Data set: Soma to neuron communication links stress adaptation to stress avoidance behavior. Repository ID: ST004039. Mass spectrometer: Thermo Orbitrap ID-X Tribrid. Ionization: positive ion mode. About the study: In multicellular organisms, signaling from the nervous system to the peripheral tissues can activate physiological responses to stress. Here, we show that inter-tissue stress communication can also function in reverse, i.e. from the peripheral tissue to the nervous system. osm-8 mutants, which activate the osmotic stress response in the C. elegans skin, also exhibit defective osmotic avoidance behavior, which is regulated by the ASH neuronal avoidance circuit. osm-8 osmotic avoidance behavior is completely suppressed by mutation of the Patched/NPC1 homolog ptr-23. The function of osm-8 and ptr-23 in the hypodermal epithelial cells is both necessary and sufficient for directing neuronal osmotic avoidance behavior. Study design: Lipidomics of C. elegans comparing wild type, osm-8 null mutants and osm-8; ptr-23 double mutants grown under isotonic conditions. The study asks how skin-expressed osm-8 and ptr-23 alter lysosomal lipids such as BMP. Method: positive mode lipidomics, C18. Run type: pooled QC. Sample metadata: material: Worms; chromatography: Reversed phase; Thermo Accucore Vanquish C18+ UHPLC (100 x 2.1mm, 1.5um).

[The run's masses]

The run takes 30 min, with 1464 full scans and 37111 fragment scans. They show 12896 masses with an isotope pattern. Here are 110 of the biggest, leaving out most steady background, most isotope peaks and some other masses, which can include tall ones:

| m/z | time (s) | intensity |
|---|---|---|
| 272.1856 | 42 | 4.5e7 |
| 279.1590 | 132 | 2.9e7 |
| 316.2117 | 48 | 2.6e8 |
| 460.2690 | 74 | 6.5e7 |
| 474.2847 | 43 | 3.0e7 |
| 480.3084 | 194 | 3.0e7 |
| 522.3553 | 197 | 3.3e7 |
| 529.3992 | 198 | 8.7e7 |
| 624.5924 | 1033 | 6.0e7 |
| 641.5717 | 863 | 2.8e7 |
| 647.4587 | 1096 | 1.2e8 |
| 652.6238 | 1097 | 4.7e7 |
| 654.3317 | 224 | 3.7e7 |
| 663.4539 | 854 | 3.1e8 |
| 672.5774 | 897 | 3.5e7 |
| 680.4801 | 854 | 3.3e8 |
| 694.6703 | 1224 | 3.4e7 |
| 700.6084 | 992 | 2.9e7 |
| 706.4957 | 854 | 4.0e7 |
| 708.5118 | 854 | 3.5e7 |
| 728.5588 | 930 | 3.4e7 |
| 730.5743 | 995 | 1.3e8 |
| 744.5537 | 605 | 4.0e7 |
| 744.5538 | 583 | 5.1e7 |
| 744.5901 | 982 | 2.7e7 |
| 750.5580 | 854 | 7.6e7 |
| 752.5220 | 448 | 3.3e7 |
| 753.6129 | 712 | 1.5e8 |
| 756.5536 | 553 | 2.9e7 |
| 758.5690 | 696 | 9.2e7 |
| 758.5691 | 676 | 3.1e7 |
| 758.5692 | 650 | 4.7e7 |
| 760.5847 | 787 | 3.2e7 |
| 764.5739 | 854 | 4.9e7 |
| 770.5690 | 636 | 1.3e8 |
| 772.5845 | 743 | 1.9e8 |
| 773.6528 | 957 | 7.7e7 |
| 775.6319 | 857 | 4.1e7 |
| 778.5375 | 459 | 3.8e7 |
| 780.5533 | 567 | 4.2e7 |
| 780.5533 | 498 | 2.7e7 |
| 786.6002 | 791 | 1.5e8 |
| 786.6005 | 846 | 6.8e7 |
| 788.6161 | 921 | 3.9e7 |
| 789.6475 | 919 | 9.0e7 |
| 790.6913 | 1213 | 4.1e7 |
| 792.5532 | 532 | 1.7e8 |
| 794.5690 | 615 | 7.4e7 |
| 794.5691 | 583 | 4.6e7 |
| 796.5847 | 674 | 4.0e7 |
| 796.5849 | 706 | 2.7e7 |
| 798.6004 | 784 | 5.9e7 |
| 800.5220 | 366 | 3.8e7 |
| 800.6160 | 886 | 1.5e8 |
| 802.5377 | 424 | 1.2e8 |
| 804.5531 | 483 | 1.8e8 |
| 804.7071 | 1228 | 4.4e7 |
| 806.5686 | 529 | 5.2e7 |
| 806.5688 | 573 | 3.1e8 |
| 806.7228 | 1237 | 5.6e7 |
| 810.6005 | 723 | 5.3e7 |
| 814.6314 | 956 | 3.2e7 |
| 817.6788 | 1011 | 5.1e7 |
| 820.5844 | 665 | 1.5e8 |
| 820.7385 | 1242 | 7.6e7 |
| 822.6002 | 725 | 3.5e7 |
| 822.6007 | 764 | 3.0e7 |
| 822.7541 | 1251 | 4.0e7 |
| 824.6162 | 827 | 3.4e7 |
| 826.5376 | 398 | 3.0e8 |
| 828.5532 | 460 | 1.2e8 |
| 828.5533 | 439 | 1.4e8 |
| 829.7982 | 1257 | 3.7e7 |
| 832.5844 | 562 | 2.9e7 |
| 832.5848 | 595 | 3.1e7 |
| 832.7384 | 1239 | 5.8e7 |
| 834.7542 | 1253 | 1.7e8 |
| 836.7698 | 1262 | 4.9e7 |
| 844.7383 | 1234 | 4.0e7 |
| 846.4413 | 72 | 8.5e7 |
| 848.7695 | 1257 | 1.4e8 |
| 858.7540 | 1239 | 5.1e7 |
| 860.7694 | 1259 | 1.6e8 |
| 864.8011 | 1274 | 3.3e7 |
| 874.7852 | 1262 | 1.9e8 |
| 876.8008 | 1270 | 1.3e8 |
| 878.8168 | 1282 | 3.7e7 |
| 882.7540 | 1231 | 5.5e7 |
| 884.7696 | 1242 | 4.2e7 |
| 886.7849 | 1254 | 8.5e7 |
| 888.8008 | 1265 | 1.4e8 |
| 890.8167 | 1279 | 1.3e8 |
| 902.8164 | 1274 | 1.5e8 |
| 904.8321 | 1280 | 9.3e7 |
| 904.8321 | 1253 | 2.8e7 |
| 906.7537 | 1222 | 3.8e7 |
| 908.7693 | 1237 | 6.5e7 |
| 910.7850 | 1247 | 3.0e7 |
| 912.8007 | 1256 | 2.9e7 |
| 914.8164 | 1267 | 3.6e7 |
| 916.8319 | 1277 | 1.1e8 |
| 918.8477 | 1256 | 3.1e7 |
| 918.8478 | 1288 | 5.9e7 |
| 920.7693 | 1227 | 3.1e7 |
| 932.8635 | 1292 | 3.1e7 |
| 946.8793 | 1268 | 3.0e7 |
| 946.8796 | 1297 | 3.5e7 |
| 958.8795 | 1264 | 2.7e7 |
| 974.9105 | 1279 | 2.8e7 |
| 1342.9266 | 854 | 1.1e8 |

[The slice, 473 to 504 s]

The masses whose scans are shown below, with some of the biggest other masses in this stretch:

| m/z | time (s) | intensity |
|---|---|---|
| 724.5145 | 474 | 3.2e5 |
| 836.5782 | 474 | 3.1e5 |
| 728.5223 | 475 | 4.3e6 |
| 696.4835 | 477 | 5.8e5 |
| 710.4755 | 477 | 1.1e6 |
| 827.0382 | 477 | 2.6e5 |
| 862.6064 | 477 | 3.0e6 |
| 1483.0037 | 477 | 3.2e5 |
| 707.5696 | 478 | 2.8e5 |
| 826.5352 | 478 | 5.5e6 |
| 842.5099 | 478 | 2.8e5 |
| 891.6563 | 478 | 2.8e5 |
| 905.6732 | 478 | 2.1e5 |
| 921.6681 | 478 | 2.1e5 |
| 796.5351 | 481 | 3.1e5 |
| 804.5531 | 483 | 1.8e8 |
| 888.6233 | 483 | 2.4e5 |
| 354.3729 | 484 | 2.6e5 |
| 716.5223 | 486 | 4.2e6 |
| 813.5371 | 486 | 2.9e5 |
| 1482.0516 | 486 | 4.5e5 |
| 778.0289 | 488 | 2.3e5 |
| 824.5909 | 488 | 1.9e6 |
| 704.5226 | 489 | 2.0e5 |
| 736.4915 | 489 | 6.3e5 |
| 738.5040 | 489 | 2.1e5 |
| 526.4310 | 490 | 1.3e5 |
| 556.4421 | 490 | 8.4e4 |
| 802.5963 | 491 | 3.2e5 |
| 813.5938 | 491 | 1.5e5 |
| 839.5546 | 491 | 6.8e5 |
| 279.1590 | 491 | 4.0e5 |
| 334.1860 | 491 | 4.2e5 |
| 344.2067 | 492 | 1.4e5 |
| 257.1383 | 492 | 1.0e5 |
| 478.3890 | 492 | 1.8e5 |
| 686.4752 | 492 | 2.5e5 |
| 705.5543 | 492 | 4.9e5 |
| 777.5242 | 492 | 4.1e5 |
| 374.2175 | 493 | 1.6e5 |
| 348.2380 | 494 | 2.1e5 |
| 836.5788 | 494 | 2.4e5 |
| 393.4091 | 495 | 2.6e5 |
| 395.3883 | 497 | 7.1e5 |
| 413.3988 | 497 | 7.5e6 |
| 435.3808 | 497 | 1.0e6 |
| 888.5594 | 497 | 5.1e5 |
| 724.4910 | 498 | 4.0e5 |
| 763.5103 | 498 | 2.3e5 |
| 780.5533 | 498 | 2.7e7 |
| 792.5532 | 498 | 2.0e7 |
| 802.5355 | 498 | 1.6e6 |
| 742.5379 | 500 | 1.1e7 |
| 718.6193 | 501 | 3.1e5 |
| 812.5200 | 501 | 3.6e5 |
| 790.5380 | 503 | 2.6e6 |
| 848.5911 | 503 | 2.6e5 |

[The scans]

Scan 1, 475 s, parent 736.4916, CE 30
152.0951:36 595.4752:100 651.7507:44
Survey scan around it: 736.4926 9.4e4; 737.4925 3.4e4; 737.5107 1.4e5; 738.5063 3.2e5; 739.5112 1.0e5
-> Best ion formula, uncertain: C41H71NO8P+.

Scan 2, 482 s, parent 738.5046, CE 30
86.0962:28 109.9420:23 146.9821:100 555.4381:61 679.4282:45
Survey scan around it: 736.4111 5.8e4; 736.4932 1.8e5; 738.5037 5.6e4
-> Best ion formula, uncertain: C39H74NNaO8P+.
Peak formulas, by exact mass: 679.4282 C36H65NaO8P+ loss of C3H9N; 146.9821 C2H5NaO4P+; 86.0962 C5H12N+

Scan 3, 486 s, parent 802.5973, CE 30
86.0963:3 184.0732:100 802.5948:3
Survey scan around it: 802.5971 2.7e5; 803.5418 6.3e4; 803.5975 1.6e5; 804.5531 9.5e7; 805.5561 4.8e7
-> [M+H]+ of PC 36:2;O, C44H84NO9P. Confidence 0.92.
Peak formulas, by exact mass: 802.5948 C44H85NO9P+ (precursor); 184.0732 C5H15NO4P+

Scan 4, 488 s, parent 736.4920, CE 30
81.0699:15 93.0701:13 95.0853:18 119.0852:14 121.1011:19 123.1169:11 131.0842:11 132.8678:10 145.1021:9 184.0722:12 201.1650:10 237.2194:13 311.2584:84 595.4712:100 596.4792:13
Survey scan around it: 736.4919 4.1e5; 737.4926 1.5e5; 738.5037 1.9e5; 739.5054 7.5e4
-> The ion is C41H71NO8P+. Confidence 1.00. Likely class: Glycerophospholipids.
Peak formulas, by exact mass: 596.4792 C35H67NO4P+; 595.4712 C39H63O4+; 311.2584 C19H35O3+; 184.0722 C5H15NO4P+; 123.1169 C9H15+; 121.1011 C9H13+; 119.0852 C9H11+; 95.0853 C7H11+; 93.0701 C7H9+; 81.0699 C6H9+

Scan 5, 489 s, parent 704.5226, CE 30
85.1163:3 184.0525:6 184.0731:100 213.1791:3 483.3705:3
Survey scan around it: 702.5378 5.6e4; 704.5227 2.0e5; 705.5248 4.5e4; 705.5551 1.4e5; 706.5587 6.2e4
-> phosphatidylcholine; PC 30:1; C38H74NO8P; [M+H]+.
Peak formulas, by exact mass: 184.0731 C5H15NO4P+

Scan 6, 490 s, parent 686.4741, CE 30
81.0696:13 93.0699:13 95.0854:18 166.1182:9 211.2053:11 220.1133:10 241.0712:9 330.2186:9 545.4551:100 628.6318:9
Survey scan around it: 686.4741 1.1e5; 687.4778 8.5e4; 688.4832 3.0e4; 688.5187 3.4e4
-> [M+H]+ of PE 32:3, C37H68NO8P (rule-based lipid annotation).
Peak formulas, by exact mass: 545.4551 C35H61O4+; 330.2186 C17H33NO3P+; 211.2053 C14H27O+; 95.0854 C7H11+; 93.0699 C7H9+; 81.0696 C6H9+

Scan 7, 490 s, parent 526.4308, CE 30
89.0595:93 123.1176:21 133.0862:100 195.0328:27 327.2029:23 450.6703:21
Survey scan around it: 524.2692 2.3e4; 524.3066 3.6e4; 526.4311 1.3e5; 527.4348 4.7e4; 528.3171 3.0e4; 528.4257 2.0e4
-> Likely formula C27H56O8 ([M+NH4]+, ion C27H60NO8+). Confidence 0.96. Likely class: Organooxygen compounds.
Peak formulas, by exact mass: 123.1176 C9H15+

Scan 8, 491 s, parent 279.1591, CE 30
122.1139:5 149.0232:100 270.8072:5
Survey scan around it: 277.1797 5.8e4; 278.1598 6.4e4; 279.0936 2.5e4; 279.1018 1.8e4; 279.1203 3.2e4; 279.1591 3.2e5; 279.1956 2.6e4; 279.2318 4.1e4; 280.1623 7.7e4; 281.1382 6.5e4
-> The ion is C16H23O4+. Confidence 0.96.
Peak formulas, by exact mass: 149.0232 C8H5O3+
Ranked candidates for C16H22O4 [M+H]+: Dibutyl phthalate, CCCCOC(=O)c1ccccc1C(=O)OCCCC, p=26%; Diisobutyl phthalate, CC(C)COC(=O)c1ccccc1C(=O)OCC(C)C, p=7%; Octyl hydrogen phthalate, CCCCCCCCOC(=O)c1ccccc1C(=O)O, p=5%; not listed, p=62%

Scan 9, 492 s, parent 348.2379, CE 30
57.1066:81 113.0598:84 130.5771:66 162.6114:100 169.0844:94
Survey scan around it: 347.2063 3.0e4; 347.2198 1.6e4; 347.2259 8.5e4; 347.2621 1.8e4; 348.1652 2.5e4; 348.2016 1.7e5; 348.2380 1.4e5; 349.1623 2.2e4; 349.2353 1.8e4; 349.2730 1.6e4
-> Best ion formula, uncertain: C17H34NO6+. This ion alone may not settle the call. Much of the strong signal is not assigned to this ion. The spectrum may be mixed.

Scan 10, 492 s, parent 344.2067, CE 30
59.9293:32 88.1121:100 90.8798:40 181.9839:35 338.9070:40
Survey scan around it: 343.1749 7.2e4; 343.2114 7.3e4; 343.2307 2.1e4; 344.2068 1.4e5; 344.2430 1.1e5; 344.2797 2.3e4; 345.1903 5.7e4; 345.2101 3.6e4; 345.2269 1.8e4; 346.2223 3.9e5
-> Best ion formula, uncertain: C17H30NO6+. This ion alone may not settle the call.

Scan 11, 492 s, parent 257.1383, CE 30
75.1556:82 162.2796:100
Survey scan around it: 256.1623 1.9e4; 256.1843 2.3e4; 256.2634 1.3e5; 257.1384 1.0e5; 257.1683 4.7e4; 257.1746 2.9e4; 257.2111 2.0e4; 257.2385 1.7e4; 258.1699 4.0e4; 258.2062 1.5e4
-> Best ion formula, uncertain: C13H21O5+. This ion alone may not settle the call. The spectrum may be mixed.

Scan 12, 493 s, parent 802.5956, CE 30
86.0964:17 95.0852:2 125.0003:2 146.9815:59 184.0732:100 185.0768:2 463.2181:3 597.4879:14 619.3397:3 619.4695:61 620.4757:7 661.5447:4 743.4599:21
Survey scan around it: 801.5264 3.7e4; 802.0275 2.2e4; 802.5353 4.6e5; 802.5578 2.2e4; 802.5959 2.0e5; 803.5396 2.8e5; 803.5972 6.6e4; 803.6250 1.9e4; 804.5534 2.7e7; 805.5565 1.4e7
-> Likely the lipid PC 36:2;O (C44H84NO9P, [M+H]+). A better scan would help confirm this. Confidence 0.87. The spectrum may be mixed.
Peak formulas, by exact mass: 619.4695 C34H68O7P+; 184.0732 C5H15NO4P+; 86.0964 C5H12N+

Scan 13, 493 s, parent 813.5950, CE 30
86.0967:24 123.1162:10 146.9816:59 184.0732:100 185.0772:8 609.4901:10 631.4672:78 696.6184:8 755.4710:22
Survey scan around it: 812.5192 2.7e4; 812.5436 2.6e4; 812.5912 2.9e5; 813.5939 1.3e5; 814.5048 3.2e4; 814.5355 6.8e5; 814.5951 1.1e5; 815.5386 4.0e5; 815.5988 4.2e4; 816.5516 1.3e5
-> Small ions: 123.1162 C9H15+, 86.0967 C5H12N+. Formula: undetermined. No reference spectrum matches.

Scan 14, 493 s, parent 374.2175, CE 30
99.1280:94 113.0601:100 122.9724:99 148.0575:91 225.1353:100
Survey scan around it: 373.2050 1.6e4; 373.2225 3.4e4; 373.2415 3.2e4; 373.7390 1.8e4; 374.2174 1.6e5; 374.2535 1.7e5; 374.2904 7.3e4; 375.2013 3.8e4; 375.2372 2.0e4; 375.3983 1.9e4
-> Best ion formula, uncertain: C18H32NO7+. A better scan would help confirm this. The spectrum may be mixed.

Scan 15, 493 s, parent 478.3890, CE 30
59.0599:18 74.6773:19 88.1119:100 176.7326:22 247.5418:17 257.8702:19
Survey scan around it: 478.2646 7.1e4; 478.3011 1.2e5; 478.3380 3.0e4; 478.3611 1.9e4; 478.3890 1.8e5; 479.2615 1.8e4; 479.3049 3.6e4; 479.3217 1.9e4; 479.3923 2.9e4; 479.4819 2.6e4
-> Best ion formula, uncertain: C29H52NO4+. Confidence 0.72. Likely class: Steroids and steroid derivatives. The spectrum may be mixed.
Peak formulas, by exact mass: 88.1119 C5H14N+

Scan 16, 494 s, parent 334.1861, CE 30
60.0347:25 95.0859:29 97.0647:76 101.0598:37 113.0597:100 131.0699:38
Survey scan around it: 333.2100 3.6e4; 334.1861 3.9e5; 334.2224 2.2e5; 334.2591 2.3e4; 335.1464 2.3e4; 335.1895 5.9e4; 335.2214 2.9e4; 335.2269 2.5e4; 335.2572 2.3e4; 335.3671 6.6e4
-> Likely formula C15H24O7 ([M+NH4]+, ion C15H28NO7+). Confidence 0.76.
Peak formulas, by exact mass: 131.0699 C6H11O3+; 113.0597 C6H9O2+; 101.0598 C5H9O2+; 97.0647 C6H9O+; 95.0859 C7H11+

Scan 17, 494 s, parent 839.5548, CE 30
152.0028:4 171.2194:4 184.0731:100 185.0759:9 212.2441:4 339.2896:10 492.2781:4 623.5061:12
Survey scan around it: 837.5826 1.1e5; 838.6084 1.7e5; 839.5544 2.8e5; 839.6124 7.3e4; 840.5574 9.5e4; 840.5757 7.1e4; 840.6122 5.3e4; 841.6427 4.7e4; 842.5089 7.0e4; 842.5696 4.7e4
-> Best ion formula, uncertain: C45H80N2O10P+. This ion alone may not settle the call. Confidence 0.68.
Peak formulas, by exact mass: 339.2896 C21H39O3+; 184.0731 C5H15NO4P+

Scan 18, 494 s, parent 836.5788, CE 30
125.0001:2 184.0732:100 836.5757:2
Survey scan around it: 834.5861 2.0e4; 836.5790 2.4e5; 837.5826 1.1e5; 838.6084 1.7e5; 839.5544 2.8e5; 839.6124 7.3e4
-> Best ion formula, uncertain: C47H83NO9P+.
Peak formulas, by exact mass: 836.5757 C47H83NO9P+ (precursor); 184.0732 C5H15NO4P+

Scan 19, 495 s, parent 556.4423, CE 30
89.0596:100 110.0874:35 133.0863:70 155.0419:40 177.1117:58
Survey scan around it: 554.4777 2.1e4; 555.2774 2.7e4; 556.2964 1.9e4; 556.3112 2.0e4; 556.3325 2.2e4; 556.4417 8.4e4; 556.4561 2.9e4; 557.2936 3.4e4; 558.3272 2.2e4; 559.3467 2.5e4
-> Best ion formula, uncertain: C28H62NO9+. Confidence 0.89. Likely class: Organooxygen compounds. The spectrum may be mixed.
Peak formulas, by exact mass: 177.1117 C8H17O4+; 133.0863 C6H13O3+; 89.0596 C4H9O2+

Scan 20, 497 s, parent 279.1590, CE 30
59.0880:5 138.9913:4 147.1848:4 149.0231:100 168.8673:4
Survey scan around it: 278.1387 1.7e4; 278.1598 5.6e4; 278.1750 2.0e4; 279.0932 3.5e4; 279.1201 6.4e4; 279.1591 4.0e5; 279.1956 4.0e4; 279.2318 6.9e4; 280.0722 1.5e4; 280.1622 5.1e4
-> The ion is C16H23O4+. Confidence 0.93. Likely class: Benzene and substituted derivatives.
Peak formulas, by exact mass: 149.0231 C8H5O3+
Ranked candidates for C16H22O4 [M+H]+: Dibutyl phthalate, CCCCOC(=O)c1ccccc1C(=O)OCCCC, p=26%; Octyl hydrogen phthalate, CCCCCCCCOC(=O)c1ccccc1C(=O)O, p=5%; Diisobutyl phthalate, CC(C)COC(=O)c1ccccc1C(=O)OCC(C)C, p=5%; MEHP, CCCCC(CC)COC(=O)c1ccccc1C(=O)O, p=3%; not listed, p=61%

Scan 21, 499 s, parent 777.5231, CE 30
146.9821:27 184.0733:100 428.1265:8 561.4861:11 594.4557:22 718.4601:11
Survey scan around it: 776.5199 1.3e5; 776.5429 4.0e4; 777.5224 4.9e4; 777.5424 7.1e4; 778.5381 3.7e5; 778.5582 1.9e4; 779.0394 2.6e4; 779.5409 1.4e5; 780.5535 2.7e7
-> The ion is C42H76NNaO8P+. Confidence 0.91. Likely class: Glycerophospholipids. The selected precursor is its M+1 isotope peak. The spectrum may be mixed.

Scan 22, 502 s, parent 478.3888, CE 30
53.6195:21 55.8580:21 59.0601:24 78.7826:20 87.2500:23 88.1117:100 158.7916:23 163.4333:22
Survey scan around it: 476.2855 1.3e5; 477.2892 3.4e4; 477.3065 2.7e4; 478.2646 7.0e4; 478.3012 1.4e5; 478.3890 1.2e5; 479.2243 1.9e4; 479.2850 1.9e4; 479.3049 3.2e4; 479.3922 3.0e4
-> Best ion formula, uncertain: C29H52NO4+. Much of the strong signal is not assigned to this ion. The spectrum may be mixed.

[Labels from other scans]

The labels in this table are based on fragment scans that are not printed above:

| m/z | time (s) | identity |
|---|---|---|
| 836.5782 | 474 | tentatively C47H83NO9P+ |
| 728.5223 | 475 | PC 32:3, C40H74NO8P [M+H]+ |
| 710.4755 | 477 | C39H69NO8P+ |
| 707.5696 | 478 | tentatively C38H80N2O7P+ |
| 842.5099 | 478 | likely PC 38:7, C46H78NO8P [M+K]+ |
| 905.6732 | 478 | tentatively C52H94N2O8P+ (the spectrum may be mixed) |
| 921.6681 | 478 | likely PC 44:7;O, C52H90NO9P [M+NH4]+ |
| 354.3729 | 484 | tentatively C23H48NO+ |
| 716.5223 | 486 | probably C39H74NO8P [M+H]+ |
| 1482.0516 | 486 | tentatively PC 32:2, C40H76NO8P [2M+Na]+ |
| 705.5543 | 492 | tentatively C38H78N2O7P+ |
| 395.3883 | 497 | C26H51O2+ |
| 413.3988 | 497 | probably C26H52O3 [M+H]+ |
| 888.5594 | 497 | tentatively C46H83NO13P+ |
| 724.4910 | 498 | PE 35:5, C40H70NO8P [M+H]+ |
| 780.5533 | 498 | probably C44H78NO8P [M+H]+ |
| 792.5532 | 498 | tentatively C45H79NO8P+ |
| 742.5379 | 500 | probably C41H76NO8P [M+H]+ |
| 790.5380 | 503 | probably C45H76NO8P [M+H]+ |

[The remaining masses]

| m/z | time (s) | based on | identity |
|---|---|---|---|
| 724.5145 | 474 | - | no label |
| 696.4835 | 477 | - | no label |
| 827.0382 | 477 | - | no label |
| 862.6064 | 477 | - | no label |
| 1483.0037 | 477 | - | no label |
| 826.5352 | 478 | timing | probably [M+Na]+ of the molecule that gives 842.5099 (likely PC 38:7) |
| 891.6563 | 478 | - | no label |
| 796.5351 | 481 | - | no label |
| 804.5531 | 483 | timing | probably [M+H]+ of the molecule that gives 842.5099 (likely PC 38:7) |
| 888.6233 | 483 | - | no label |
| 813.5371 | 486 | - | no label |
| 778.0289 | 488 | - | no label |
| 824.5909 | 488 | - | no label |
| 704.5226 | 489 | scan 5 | PC 30:1, C38H74NO8P [M+H]+ |
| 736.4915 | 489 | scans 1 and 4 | tentatively C41H71NO8P+ |
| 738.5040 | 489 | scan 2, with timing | probably [M+Na]+ of the molecule that gives 716.5223 (C39H74NO8P) |
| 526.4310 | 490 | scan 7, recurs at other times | probably C27H56O8 [M+NH4]+ (perhaps background, or a peak's tail) |
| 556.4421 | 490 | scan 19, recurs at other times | tentatively C28H62NO9+ (the spectrum may be mixed) (perhaps background, or a peak's tail) |
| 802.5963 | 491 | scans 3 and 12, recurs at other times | PC 36:2;O, C44H84NO9P [M+H]+ (perhaps background, or a peak's tail) |
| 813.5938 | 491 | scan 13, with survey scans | probably an isotope peak of 812.5912 |
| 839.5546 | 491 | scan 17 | tentatively C45H80N2O10P+ |
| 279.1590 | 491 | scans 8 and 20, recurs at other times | C16H23O4+ (perhaps background, or a peak's tail) |
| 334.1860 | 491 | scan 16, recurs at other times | probably C15H24O7 [M+NH4]+ (perhaps background, or a peak's tail) |
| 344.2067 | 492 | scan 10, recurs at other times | tentatively C17H30NO6+ (perhaps background, or a peak's tail) |
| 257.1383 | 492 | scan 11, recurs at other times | tentatively C13H21O5+ (the spectrum may be mixed) (perhaps background, or a peak's tail) |
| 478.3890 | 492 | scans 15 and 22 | tentatively C29H52NO4+ (the spectrum may be mixed) |
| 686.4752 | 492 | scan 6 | PE 32:3, C37H68NO8P [M+H]+ |
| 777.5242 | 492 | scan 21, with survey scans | probably an isotope peak of 776.5197 |
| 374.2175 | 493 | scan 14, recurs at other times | tentatively C18H32NO7+ (the spectrum may be mixed) (perhaps background, or a peak's tail) |
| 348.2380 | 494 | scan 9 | tentatively C17H34NO6+ (the spectrum may be mixed) |
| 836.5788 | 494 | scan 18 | tentatively C47H83NO9P+ |
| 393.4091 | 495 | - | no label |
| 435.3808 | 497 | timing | probably [M+Na]+ of the molecule that gives 413.3988 (C26H52O3) |
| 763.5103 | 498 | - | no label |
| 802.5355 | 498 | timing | probably [M+Na]+ of the molecule that gives 780.5533 (C44H78NO8P) |
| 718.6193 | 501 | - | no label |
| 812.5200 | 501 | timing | probably [M+Na]+ of the molecule that gives 790.5380 (C45H76NO8P) |
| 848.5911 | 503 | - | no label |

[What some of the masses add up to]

- At 478 s, 3 masses probably come from one molecule, likely PC 38:7 (C46H78NO8P): 842.5099 [M+K]+, 804.5531 [M+H]+ and 826.5352 [M+Na]+.
- At 486 s, 2 masses probably come from one molecule, C39H74NO8P: 716.5223 [M+H]+ and 738.5040 [M+Na]+.
- At 497 s, 2 masses probably come from one molecule, C26H52O3: 413.3988 [M+H]+ and 435.3808 [M+Na]+.
- At 498 s, 2 masses probably come from one molecule, C44H78NO8P: 780.5533 [M+H]+ and 802.5355 [M+Na]+.
- At 503 s, 2 masses probably come from one molecule, C45H76NO8P: 790.5380 [M+H]+ and 812.5200 [M+Na]+.